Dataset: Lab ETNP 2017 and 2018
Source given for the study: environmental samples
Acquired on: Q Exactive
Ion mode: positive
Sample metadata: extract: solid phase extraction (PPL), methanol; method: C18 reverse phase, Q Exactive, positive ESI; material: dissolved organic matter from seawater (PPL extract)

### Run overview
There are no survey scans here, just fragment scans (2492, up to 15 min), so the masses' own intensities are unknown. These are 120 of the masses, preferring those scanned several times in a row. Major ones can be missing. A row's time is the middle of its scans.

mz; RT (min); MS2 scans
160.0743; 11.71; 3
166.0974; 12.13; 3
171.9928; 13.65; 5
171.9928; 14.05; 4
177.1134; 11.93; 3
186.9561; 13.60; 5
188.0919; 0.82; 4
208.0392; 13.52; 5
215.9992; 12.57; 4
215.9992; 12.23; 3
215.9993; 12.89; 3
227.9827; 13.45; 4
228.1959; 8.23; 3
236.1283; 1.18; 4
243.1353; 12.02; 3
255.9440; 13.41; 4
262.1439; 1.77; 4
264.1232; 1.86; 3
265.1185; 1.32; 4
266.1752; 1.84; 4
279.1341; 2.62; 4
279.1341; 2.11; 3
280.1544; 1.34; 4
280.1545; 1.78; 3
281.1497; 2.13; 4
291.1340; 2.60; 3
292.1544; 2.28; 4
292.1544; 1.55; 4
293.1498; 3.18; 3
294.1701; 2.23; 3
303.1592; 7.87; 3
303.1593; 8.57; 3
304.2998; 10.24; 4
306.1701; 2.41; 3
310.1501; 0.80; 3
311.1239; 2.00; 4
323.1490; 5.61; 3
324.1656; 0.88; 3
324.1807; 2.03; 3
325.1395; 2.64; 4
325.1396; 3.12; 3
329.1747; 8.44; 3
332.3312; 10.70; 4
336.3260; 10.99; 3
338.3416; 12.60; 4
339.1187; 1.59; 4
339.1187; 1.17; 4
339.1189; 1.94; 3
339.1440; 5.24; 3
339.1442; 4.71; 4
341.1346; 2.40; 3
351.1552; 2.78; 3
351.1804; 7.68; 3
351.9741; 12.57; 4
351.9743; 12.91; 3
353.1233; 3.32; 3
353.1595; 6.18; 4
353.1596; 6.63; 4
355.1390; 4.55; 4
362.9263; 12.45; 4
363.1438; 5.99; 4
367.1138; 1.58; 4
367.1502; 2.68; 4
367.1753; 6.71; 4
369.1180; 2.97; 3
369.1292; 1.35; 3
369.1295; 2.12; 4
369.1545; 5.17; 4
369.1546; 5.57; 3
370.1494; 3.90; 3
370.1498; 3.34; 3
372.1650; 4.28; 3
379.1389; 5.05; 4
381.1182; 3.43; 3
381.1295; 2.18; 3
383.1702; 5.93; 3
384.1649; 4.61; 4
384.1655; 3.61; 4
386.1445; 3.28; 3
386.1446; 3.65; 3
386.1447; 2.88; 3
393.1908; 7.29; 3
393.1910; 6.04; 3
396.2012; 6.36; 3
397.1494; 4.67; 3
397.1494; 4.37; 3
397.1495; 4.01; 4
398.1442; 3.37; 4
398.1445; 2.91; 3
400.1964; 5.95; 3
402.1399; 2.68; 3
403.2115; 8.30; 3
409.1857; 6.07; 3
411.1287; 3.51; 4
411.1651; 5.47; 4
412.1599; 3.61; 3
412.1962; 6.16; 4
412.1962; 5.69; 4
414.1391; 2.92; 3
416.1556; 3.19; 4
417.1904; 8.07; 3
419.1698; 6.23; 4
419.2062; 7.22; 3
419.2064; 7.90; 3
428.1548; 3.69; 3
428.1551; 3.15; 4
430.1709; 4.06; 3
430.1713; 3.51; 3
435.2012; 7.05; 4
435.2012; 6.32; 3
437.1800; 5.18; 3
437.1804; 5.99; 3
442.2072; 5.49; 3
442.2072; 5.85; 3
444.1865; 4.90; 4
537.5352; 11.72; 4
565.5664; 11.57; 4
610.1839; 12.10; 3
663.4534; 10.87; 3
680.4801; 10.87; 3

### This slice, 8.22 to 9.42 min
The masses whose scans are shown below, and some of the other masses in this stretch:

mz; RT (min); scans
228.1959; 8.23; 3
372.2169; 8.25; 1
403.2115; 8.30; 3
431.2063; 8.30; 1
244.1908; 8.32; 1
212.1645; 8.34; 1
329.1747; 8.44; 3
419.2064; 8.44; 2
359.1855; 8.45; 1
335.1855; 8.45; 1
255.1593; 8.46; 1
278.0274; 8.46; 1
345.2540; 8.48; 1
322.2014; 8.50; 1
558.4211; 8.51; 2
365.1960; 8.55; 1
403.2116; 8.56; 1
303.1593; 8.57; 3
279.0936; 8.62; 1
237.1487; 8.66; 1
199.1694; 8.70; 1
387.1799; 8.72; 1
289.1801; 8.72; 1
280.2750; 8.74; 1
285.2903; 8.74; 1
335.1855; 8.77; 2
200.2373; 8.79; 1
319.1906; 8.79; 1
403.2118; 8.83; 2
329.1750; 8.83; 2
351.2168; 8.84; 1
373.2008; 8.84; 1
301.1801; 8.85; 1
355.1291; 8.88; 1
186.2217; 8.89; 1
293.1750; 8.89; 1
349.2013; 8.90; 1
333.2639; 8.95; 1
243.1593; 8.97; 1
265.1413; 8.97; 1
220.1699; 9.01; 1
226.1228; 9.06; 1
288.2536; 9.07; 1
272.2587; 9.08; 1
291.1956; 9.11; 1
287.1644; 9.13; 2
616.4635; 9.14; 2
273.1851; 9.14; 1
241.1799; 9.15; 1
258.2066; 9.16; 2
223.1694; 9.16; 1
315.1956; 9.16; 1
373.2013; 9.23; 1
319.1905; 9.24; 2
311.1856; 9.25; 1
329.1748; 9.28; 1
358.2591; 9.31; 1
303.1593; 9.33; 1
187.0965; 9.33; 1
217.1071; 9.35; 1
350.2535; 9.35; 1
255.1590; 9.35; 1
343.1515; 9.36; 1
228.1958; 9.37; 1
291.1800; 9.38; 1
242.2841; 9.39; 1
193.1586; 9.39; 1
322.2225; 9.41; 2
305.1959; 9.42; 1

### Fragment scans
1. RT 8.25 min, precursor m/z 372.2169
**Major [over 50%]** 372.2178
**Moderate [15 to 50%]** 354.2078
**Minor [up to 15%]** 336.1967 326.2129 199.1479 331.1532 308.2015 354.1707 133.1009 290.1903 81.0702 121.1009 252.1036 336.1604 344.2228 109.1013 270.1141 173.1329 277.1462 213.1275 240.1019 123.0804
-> The ion is C22H30NO4+.

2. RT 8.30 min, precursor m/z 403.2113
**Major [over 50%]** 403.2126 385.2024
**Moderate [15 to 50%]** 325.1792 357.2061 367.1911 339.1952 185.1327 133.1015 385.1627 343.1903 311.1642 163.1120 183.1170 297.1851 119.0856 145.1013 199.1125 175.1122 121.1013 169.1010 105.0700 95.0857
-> The ion is C23H31O6+. Estimated probability 0.99.
Peak assignments:
- m/z 95.0857 C7H11+
- m/z 105.0700 C8H9+
- m/z 119.0856 C9H11+
- m/z 121.1013 C9H13+
- m/z 133.1015 C10H13+
- m/z 145.1013 C11H13+
- m/z 163.1120 C11H15O+
- m/z 169.1010 C13H13+
- m/z 175.1122 C12H15O+
- m/z 183.1170 C14H15+
- m/z 185.1327 C14H17+
- m/z 199.1125 C14H15O+
- m/z 297.1851 C20H25O2+
- m/z 311.1642 C20H23O3+ (C3H8O3 lost)
- m/z 325.1792 C21H25O3+ (C2H6O3 lost)
- m/z 339.1952 C22H27O3+ (CH2O2 + H2O lost)
- m/z 343.1903 C21H27O4+ (C2H4O2 lost)
- m/z 357.2061 C22H29O4+ (CH2O2 lost)
- m/z 367.1911 C23H27O4+ (2 H2O lost)
- m/z 403.2126 C23H31O6+ (precursor)

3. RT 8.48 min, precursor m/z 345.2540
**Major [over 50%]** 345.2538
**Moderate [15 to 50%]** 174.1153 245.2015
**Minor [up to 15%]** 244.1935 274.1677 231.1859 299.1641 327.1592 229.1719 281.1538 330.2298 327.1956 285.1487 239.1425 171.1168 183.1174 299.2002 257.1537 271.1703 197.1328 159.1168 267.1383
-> Ion C21H33N2O2+, likely [M+H]+ of C21H32N2O2; structure open. A better scan would help confirm this. Estimated probability 0.70.
Peak assignments:
- m/z 159.1168 C12H15+
- m/z 171.1168 C13H15+
- m/z 174.1153 C11H14N2+•
- m/z 183.1174 C14H15+
- m/z 197.1328 C15H17+
- m/z 231.1859 C15H23N2+
- m/z 244.1935 C16H24N2+•
- m/z 245.2015 C16H25N2+
- m/z 257.1537 C17H21O2+ (C4H12N2 lost)
- m/z 271.1703 C18H23O2+ (C3H10N2 lost)
- m/z 274.1677 C16H22N2O2+•
- m/z 299.2002 C20H27O2+ (CH6N2 lost)
- m/z 330.2298 C20H30N2O2+•
- m/z 345.2538 C21H33N2O2+ (precursor)

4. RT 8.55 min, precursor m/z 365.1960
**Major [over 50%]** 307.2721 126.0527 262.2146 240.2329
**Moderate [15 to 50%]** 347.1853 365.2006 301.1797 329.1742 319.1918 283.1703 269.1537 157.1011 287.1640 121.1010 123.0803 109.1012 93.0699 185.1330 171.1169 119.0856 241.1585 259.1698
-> Ion C20H29O6+, likely [M+H]+ of C20H28O6; structure open. Estimated probability 0.88.
Peak assignments:
- m/z 93.0699 C7H9+
- m/z 109.1012 C8H13+
- m/z 119.0856 C9H11+
- m/z 121.1010 C9H13+
- m/z 123.0803 C8H11O+
- m/z 157.1011 C12H13+
- m/z 171.1169 C13H15+
- m/z 185.1330 C14H17+
- m/z 241.1585 C17H21O+
- m/z 259.1698 C17H23O2+
- m/z 269.1537 C18H21O2+
- m/z 283.1703 C19H23O2+
- m/z 287.1640 C18H23O3+ (C2H6O3 lost)
- m/z 301.1797 C19H25O3+ (CH2O2 + H2O lost)
- m/z 329.1742 C20H25O4+ (2 H2O lost)
- m/z 347.1853 C20H27O5+ (H2O lost)

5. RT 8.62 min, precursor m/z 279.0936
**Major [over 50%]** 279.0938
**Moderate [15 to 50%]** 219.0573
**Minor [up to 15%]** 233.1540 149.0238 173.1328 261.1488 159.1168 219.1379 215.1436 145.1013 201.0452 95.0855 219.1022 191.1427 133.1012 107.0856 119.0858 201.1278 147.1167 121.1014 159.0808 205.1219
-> The ion is C18H16OP+.

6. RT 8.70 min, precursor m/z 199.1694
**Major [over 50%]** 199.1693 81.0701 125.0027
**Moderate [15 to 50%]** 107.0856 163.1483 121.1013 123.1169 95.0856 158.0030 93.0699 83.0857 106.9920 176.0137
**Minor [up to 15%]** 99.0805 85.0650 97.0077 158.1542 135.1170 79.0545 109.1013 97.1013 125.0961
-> Ion C12H23O2+, likely [M+H]+ of C12H22O2; structure open. Estimated probability 0.81.
Peak assignments:
- m/z 79.0545 C6H7+
- m/z 81.0701 C6H9+
- m/z 83.0857 C6H11+
- m/z 85.0650 C5H9O+
- m/z 93.0699 C7H9+
- m/z 95.0856 C7H11+
- m/z 97.1013 C7H13+
- m/z 99.0805 C6H11O+
- m/z 107.0856 C8H11+
- m/z 109.1013 C8H13+ (C4H10O2 lost)
- m/z 121.1013 C9H13+
- m/z 123.1169 C9H15+ (C3H8O2 lost)
- m/z 125.0961 C8H13O+ (C4H10O lost)
- m/z 135.1170 C10H15+
- m/z 163.1483 C12H19+ (2 H2O lost)
- m/z 199.1693 C12H23O2+ (precursor)

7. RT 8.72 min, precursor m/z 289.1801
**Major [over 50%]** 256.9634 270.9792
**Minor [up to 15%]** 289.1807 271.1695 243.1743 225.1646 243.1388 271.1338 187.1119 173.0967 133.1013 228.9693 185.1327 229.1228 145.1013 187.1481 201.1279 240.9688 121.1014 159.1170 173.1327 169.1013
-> The ion is C18H25O3+. Some main peaks are unassigned, so the spectrum may be mixed.

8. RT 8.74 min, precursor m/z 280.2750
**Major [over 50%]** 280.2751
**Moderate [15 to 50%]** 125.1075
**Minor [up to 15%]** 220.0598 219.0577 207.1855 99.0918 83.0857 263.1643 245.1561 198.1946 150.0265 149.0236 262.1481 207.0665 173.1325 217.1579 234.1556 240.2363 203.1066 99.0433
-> Small ions: 125.1075 C7H13N2+, 99.0918 C5H11N2+, 83.0857 C6H11+. Tentative formulas, best first: C17H34N3+ 0.22. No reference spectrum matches.

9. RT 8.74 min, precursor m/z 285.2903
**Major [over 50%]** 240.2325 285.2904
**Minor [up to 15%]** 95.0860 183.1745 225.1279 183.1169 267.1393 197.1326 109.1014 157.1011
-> [M+H]+ of C17H36N2O; probably N-[3-(Dimethylamino)propyl]dodecanamide, CCCCCCCCCCCC(=O)NCCCN(C)C or a near isomer. Estimated probability 0.74.
Peak assignments:
- m/z 240.2325 C15H30NO+ (C2H7N lost)
- m/z 285.2904 C17H37N2O+ (precursor)

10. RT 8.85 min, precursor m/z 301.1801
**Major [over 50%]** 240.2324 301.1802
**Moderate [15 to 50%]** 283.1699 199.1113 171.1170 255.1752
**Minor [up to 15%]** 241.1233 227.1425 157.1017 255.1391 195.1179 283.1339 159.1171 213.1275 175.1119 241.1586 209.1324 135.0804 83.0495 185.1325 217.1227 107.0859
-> The ion is C19H25O3+. Estimated probability 1.00.
Peak assignments:
- m/z 83.0495 C5H7O+
- m/z 107.0859 C8H11+
- m/z 135.0804 C9H11O+
- m/z 157.1017 C12H13+
- m/z 159.1171 C12H15+
- m/z 171.1170 C13H15+
- m/z 175.1119 C12H15O+
- m/z 185.1325 C14H17+
- m/z 195.1179 C15H15+
- m/z 199.1113 C14H15O+
- m/z 209.1324 C16H17+ (C3H8O3 lost)
- m/z 213.1275 C15H17O+ (C4H8O2 lost)
- m/z 217.1227 C14H17O2+ (C5H8O lost)
- m/z 227.1425 C16H19O+ (C3H6O2 lost)
- m/z 241.1233 C16H17O2+ (C3H8O lost)
- m/z 241.1586 C17H21O+ (C2H4O2 lost)
- m/z 255.1752 C18H23O+ (CH2O2 lost)
- m/z 283.1699 C19H23O2+ (H2O lost)
- m/z 301.1802 C19H25O3+ (precursor)

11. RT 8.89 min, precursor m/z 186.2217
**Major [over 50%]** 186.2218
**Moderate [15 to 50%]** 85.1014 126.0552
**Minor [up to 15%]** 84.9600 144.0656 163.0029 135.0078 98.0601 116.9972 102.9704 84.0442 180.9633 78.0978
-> The ion is C12H28N+.

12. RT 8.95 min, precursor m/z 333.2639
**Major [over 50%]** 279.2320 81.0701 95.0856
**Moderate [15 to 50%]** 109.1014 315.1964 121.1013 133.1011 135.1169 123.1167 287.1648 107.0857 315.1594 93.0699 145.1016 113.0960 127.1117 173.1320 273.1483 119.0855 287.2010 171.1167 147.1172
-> [M+H]+ of C18H36O5; a weak lead is 9,11,12-trihydroxyoctadecanoic acid, CCCCCCC(O)C(O)CC(O)CCCCCCCC(=O)O or something close to it. Estimated probability 0.50. Likely class: Fatty Acyls. A better scan would help confirm this.
Peak assignments:
- m/z 81.0701 C6H9+
- m/z 93.0699 C7H9+
- m/z 95.0856 C7H11+
- m/z 107.0857 C8H11+
- m/z 109.1014 C8H13+
- m/z 113.0960 C7H13O+
- m/z 119.0855 C9H11+
- m/z 121.1013 C9H13+
- m/z 123.1167 C9H15+
- m/z 127.1117 C8H15O+
- m/z 133.1011 C10H13+
- m/z 135.1169 C10H15+
- m/z 145.1016 C11H13+
- m/z 147.1172 C11H15+
- m/z 171.1167 C13H15+
- m/z 173.1320 C13H17+
- m/z 279.2320 C18H31O2+ (3 H2O lost)

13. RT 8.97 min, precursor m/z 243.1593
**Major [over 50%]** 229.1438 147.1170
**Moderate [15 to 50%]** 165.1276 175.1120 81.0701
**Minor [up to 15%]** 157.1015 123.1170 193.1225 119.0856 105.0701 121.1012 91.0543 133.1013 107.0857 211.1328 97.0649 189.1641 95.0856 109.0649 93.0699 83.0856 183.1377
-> A weak lead: FA 12:2;O2 methyl ester, C13H22O4, [M+H]+. Estimated probability 0.55.
Peak assignments:
- m/z 81.0701 C6H9+
- m/z 91.0543 C7H7+
- m/z 95.0856 C7H11+
- m/z 97.0649 C6H9O+
- m/z 105.0701 C8H9+
- m/z 107.0857 C8H11+
- m/z 109.0649 C7H9O+
- m/z 119.0856 C9H11+
- m/z 121.1012 C9H13+
- m/z 123.1170 C9H15+
- m/z 133.1013 C10H13+
- m/z 147.1170 C11H15+
- m/z 157.1015 C12H13+
- m/z 165.1276 C11H17O+ (C2H6O3 lost)
- m/z 175.1120 C12H15O+
- m/z 193.1225 C12H17O2+
- m/z 211.1328 C12H19O3+ (CH4O lost)
- m/z 229.1438 C12H21O4+ (CH2 lost)

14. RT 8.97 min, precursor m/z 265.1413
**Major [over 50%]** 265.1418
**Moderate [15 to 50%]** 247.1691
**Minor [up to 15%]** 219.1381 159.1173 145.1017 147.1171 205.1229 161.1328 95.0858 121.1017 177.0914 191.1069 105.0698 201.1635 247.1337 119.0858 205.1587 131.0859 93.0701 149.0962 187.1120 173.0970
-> Appears at about the same time as scan 13, and together they fit one molecule, C13H22O4, as [M+H]+ there and [M+Na]+ here. That would make the ion C13H22NaO4+.
Peak assignments:
- m/z 93.0701 C7H9+
- m/z 95.0858 C7H11+
- m/z 105.0698 C8H9+
- m/z 119.0858 C9H11+
- m/z 121.1017 C9H13+
- m/z 131.0859 C10H11+
- m/z 145.1017 C11H13+
- m/z 147.1171 C11H15+
- m/z 149.0962 C10H13O+
- m/z 159.1173 C12H15+
- m/z 161.1328 C12H17+
- m/z 173.0970 C12H13O+
- m/z 177.0914 C11H13O2+
- m/z 187.1120 C13H15O+
- m/z 191.1069 C12H15O2+
- m/z 205.1229 C13H17O2+
- m/z 265.1418 C13H22NaO4+ (precursor)

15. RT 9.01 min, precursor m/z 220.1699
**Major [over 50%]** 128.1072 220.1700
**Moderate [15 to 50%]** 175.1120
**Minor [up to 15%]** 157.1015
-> Ion C14H22NO+, likely [M+H]+ of C14H21NO; structure open. Estimated probability 0.74.
Peak assignments:
- m/z 128.1072 C7H14NO+ (C7H8 lost)
- m/z 157.1015 C12H13+
- m/z 175.1120 C12H15O+ (C2H7N lost)
- m/z 220.1700 C14H22NO+ (precursor)

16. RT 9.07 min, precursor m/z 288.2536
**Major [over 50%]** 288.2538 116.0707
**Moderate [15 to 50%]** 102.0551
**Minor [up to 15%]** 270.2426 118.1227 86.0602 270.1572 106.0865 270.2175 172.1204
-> [M+H]+ of C16H33NO3; a weak lead is 2-(dodecylamino)-3-hydroxybutanoic acid, CCCCCCCCCCCCNC(C(=O)O)C(C)O or something close to it. Estimated probability 0.59.
Peak assignments:
- m/z 102.0551 C4H8NO2+
- m/z 116.0707 C5H10NO2+
- m/z 118.1227 C6H16NO+
- m/z 270.2426 C16H32NO2+ (H2O lost)
- m/z 288.2538 C16H34NO3+ (precursor)

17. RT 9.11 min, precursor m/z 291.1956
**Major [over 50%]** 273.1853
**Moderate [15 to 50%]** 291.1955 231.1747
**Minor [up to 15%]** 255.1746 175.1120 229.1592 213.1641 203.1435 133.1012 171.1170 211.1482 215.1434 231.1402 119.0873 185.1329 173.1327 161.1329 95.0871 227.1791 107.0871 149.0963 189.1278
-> Ion C18H27O3+, likely [M+H]+ of C18H26O3; structure open. Estimated probability 0.97.
Peak assignments:
- m/z 133.1012 C10H13+
- m/z 149.0963 C10H13O+
- m/z 161.1329 C12H17+
- m/z 171.1170 C13H15+
- m/z 173.1327 C13H17+
- m/z 175.1120 C12H15O+
- m/z 185.1329 C14H17+
- m/z 189.1278 C13H17O+
- m/z 203.1435 C14H19O+ (C4H8O2 lost)
- m/z 211.1482 C16H19+
- m/z 213.1641 C16H21+ (C2H6O3 lost)
- m/z 215.1434 C15H19O+ (C3H8O2 lost)
- m/z 227.1791 C17H23+ (CH2O2 + H2O lost)
- m/z 229.1592 C16H21O+ (C2H6O2 lost)
- m/z 231.1747 C16H23O+ (C2H4O2 lost)
- m/z 255.1746 C18H23O+ (2 H2O lost)
- m/z 273.1853 C18H25O2+ (H2O lost)
- m/z 291.1955 C18H27O3+ (precursor)

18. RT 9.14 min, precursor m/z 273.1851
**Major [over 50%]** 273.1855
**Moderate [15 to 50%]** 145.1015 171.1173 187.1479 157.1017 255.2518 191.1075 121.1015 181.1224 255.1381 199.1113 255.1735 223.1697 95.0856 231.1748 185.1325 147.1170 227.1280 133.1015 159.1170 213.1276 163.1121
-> Elutes with scan 17, and the two masses fit one molecule, C18H26O3, as [M+H]+ there and [M+H-H2O]+ here. That would make the ion C18H25O2+.
Peak assignments:
- m/z 95.0856 C7H11+
- m/z 121.1015 C9H13+
- m/z 133.1015 C10H13+
- m/z 145.1015 C11H13+
- m/z 147.1170 C11H15+
- m/z 157.1017 C12H13+
- m/z 159.1170 C12H15+
- m/z 163.1121 C11H15O+
- m/z 171.1173 C13H15+
- m/z 181.1224 C11H17O2+ (C7H8 lost)
- m/z 185.1325 C14H17+ (C4H8O2 lost)
- m/z 187.1479 C14H19+ (C4H6O2 lost)
- m/z 191.1075 C12H15O2+ (C6H10 lost)
- m/z 199.1113 C14H15O+ (C4H10O lost)
- m/z 213.1276 C15H17O+ (C3H8O lost)
- m/z 223.1697 C14H23O2+ (C4H2 lost)
- m/z 231.1748 C16H23O+ (C2H2O lost)
- m/z 255.1735 C18H23O+ (H2O lost)
- m/z 273.1855 C18H25O2+ (precursor)

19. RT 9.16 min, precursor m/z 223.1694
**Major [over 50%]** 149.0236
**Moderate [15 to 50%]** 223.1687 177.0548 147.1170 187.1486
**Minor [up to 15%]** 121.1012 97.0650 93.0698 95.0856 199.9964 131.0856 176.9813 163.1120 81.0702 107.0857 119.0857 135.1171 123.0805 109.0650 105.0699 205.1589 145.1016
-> The ion is C14H23O2+. Some main peaks are unassigned, so the spectrum may be mixed.

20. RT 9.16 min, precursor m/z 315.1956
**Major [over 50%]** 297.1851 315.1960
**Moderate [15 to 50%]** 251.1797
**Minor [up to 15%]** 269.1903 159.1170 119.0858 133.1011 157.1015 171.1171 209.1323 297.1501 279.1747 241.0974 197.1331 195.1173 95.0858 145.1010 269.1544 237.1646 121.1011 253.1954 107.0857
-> The ion is C20H27O3+. Estimated probability 1.00.
Peak assignments:
- m/z 95.0858 C7H11+
- m/z 107.0857 C8H11+
- m/z 119.0858 C9H11+
- m/z 121.1011 C9H13+
- m/z 133.1011 C10H13+
- m/z 145.1010 C11H13+
- m/z 157.1015 C12H13+
- m/z 159.1170 C12H15+
- m/z 171.1171 C13H15+
- m/z 195.1173 C15H15+
- m/z 197.1331 C15H17+
- m/z 209.1323 C16H17+
- m/z 237.1646 C18H21+ (C2H6O3 lost)
- m/z 251.1797 C19H23+ (CH2O2 + H2O lost)
- m/z 253.1954 C19H25+ (CH2O3 lost)
- m/z 269.1544 C18H21O2+ (C2H6O lost)
- m/z 269.1903 C19H25O+ (CH2O2 lost)
- m/z 279.1747 C20H23O+ (2 H2O lost)
- m/z 297.1851 C20H25O2+ (H2O lost)
- m/z 315.1960 C20H27O3+ (precursor)

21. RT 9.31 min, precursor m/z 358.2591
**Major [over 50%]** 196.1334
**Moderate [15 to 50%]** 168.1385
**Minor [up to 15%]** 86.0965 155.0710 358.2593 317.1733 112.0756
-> The ion is C19H36NO5+. A better scan would help confirm this. Estimated probability 0.94.
Peak assignments:
- m/z 168.1385 C10H18NO+
- m/z 196.1334 C11H18NO2+
- m/z 358.2593 C19H36NO5+ (precursor)

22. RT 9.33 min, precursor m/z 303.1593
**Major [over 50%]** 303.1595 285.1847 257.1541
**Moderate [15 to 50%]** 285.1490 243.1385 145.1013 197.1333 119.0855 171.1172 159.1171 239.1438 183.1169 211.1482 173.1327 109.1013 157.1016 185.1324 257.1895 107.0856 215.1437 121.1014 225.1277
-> The ion is C18H23O4+. Estimated probability 1.00.
Peak assignments:
- m/z 107.0856 C8H11+
- m/z 109.1013 C8H13+
- m/z 119.0855 C9H11+
- m/z 121.1014 C9H13+
- m/z 145.1013 C11H13+
- m/z 157.1016 C12H13+
- m/z 159.1171 C12H15+
- m/z 171.1172 C13H15+
- m/z 173.1327 C13H17+
- m/z 183.1169 C14H15+
- m/z 185.1324 C14H17+
- m/z 197.1333 C15H17+
- m/z 211.1482 C16H19+ (C2H4O4 lost)
- m/z 215.1437 C15H19O+ (C3H4O3 lost)
- m/z 225.1277 C16H17O+ (C2H6O3 lost)
- m/z 239.1438 C17H19O+ (CH2O2 + H2O lost)
- m/z 243.1385 C16H19O2+ (C2H4O2 lost)
- m/z 257.1541 C17H21O2+ (CH2O2 lost)
- m/z 285.1490 C18H21O3+ (H2O lost)
- m/z 303.1595 C18H23O4+ (precursor)

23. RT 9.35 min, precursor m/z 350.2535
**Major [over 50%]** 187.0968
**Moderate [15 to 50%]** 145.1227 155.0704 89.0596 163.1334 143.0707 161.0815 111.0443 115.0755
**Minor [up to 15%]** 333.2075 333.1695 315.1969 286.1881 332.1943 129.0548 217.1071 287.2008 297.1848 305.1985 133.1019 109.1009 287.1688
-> Best ion formula, uncertain: C17H36NO6+. Estimated probability 0.81.
Peak assignments:
- m/z 89.0596 C4H9O2+
- m/z 109.1009 C8H13+
- m/z 111.0443 C6H7O2+
- m/z 115.0755 C6H11O2+
- m/z 129.0548 C6H9O3+
- m/z 133.1019 C10H13+
- m/z 143.0707 C7H11O3+
- m/z 145.1227 C8H17O2+
- m/z 155.0704 C8H11O3+
- m/z 161.0815 C7H13O4+
- m/z 163.1334 C8H19O3+
- m/z 187.0968 C9H15O4+

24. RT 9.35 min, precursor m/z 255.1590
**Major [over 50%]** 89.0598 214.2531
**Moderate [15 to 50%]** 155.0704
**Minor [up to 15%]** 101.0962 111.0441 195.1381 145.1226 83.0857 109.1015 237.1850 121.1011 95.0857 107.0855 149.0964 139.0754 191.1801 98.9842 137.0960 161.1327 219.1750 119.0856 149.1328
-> Best ion formula, uncertain: C14H23O4+. Estimated probability 0.82.
Peak assignments:
- m/z 83.0857 C6H11+
- m/z 95.0857 C7H11+
- m/z 101.0962 C6H13O+
- m/z 107.0855 C8H11+
- m/z 109.1015 C8H13+
- m/z 111.0441 C6H7O2+
- m/z 121.1011 C9H13+
- m/z 139.0754 C8H11O2+
- m/z 145.1226 C8H17O2+
- m/z 149.0964 C10H13O+
- m/z 155.0704 C8H11O3+
- m/z 195.1381 C12H19O2+ (C2H4O2 lost)

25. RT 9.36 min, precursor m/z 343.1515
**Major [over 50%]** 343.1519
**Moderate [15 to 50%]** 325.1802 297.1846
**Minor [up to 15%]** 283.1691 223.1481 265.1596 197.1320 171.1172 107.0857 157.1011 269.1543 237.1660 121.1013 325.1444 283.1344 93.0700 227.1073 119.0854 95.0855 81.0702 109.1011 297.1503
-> Small ions: 171.1172 C13H15+, 157.1011 C12H13+, 121.1013 C9H13+, 119.0854 C9H11+, 109.1011 C8H13+, 107.0857 C8H11+, 95.0855 C7H11+, 93.0700 C7H9+, 81.0702 C6H9+. No formula scored well. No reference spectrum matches.

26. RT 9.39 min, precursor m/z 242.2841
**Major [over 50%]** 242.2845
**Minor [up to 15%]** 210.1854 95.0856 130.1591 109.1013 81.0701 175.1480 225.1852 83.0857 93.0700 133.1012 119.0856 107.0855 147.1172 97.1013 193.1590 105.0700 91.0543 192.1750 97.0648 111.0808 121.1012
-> Best ion formula, uncertain: C16H36N+.

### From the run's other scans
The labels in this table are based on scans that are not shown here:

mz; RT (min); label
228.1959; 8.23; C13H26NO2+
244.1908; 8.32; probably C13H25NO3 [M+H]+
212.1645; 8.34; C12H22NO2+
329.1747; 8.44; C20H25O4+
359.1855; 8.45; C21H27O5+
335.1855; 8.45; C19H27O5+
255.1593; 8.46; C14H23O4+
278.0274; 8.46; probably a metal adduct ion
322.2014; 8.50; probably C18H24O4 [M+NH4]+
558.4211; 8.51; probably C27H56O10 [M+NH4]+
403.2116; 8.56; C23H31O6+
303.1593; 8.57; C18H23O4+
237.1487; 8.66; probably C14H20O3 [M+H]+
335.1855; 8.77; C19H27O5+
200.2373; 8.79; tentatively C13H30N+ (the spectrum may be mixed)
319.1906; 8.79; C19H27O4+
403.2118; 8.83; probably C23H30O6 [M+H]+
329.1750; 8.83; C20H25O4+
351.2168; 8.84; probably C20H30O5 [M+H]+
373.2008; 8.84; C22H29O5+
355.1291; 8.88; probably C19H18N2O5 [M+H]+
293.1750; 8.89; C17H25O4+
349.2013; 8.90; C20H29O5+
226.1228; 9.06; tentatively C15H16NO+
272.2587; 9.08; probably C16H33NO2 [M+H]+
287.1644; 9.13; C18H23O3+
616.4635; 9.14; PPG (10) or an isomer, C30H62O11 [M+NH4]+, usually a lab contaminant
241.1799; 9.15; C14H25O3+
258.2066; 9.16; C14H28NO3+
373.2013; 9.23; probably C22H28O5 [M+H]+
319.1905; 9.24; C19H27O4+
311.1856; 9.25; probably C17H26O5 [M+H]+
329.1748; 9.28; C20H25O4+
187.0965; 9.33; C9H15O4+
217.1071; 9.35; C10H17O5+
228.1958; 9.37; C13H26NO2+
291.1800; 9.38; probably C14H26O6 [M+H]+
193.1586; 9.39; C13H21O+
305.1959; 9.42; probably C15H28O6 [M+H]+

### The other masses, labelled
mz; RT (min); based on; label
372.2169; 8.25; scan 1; probably C22H30NO4+
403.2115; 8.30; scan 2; C23H31O6+
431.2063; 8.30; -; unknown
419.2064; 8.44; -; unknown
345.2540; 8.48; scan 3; probably C21H32N2O2 [M+H]+
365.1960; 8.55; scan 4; probably C20H28O6 [M+H]+
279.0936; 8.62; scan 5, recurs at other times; probably C18H16OP+ (perhaps background, or a peak's tail)
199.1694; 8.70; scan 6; probably C12H22O2 [M+H]+
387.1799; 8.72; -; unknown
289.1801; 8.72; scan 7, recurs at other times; probably C18H25O3+ (the spectrum may be mixed) (perhaps background, or a peak's tail)
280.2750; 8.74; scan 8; unknown
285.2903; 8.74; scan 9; likely N-[3-(Dimethylamino)propyl]dodecanamide or an isomer, C17H36N2O [M+H]+, usually a lab contaminant
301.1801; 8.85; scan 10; C19H25O3+
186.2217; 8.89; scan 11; probably C12H28N+
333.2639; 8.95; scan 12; tentatively 9,11,12-trihydroxyoctadecanoic acid or an isomer, C18H36O5 [M+H]+
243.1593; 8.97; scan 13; tentatively FA 12:2;O2 methyl ester, C13H22O4 [M+H]+
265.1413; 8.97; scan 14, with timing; probably [M+Na]+ of the molecule that gives 243.1593 (tentatively FA 12:2;O2 methyl ester)
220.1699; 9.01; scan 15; probably C14H21NO [M+H]+
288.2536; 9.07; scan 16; tentatively 2-(dodecylamino)-3-hydroxybutanoic acid or an isomer, C16H33NO3 [M+H]+
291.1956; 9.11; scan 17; probably C18H26O3 [M+H]+
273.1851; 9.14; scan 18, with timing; probably [M+H-H2O]+ of the molecule that gives 291.1956 (C18H26O3)
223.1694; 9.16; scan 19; probably C14H23O2+ (the spectrum may be mixed)
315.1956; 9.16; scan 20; C20H27O3+
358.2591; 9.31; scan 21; probably C19H36NO5+
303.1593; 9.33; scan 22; C18H23O4+
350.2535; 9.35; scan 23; tentatively C17H36NO6+
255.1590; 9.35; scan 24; tentatively C14H23O4+
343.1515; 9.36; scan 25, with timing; probably [M+K]+ of the molecule that gives 305.1959 (C15H28O6)
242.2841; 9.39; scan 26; tentatively C16H36N+
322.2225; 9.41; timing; probably [M+NH4]+ of the molecule that gives 305.1959 (C15H28O6)

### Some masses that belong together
- At 8.97 min, 2 masses probably come from one molecule, tentatively FA 12:2;O2 methyl ester (C13H22O4): 243.1593 [M+H]+ and 265.1413 [M+Na]+.
- At 9.11 min, 2 masses probably come from one molecule, C18H26O3: 291.1956 [M+H]+ and 273.1851 [M+H-H2O]+.
- At 9.42 min, 3 masses probably come from one molecule, C15H28O6: 305.1959 [M+H]+, 322.2225 [M+NH4]+ and 343.1515 [M+K]+.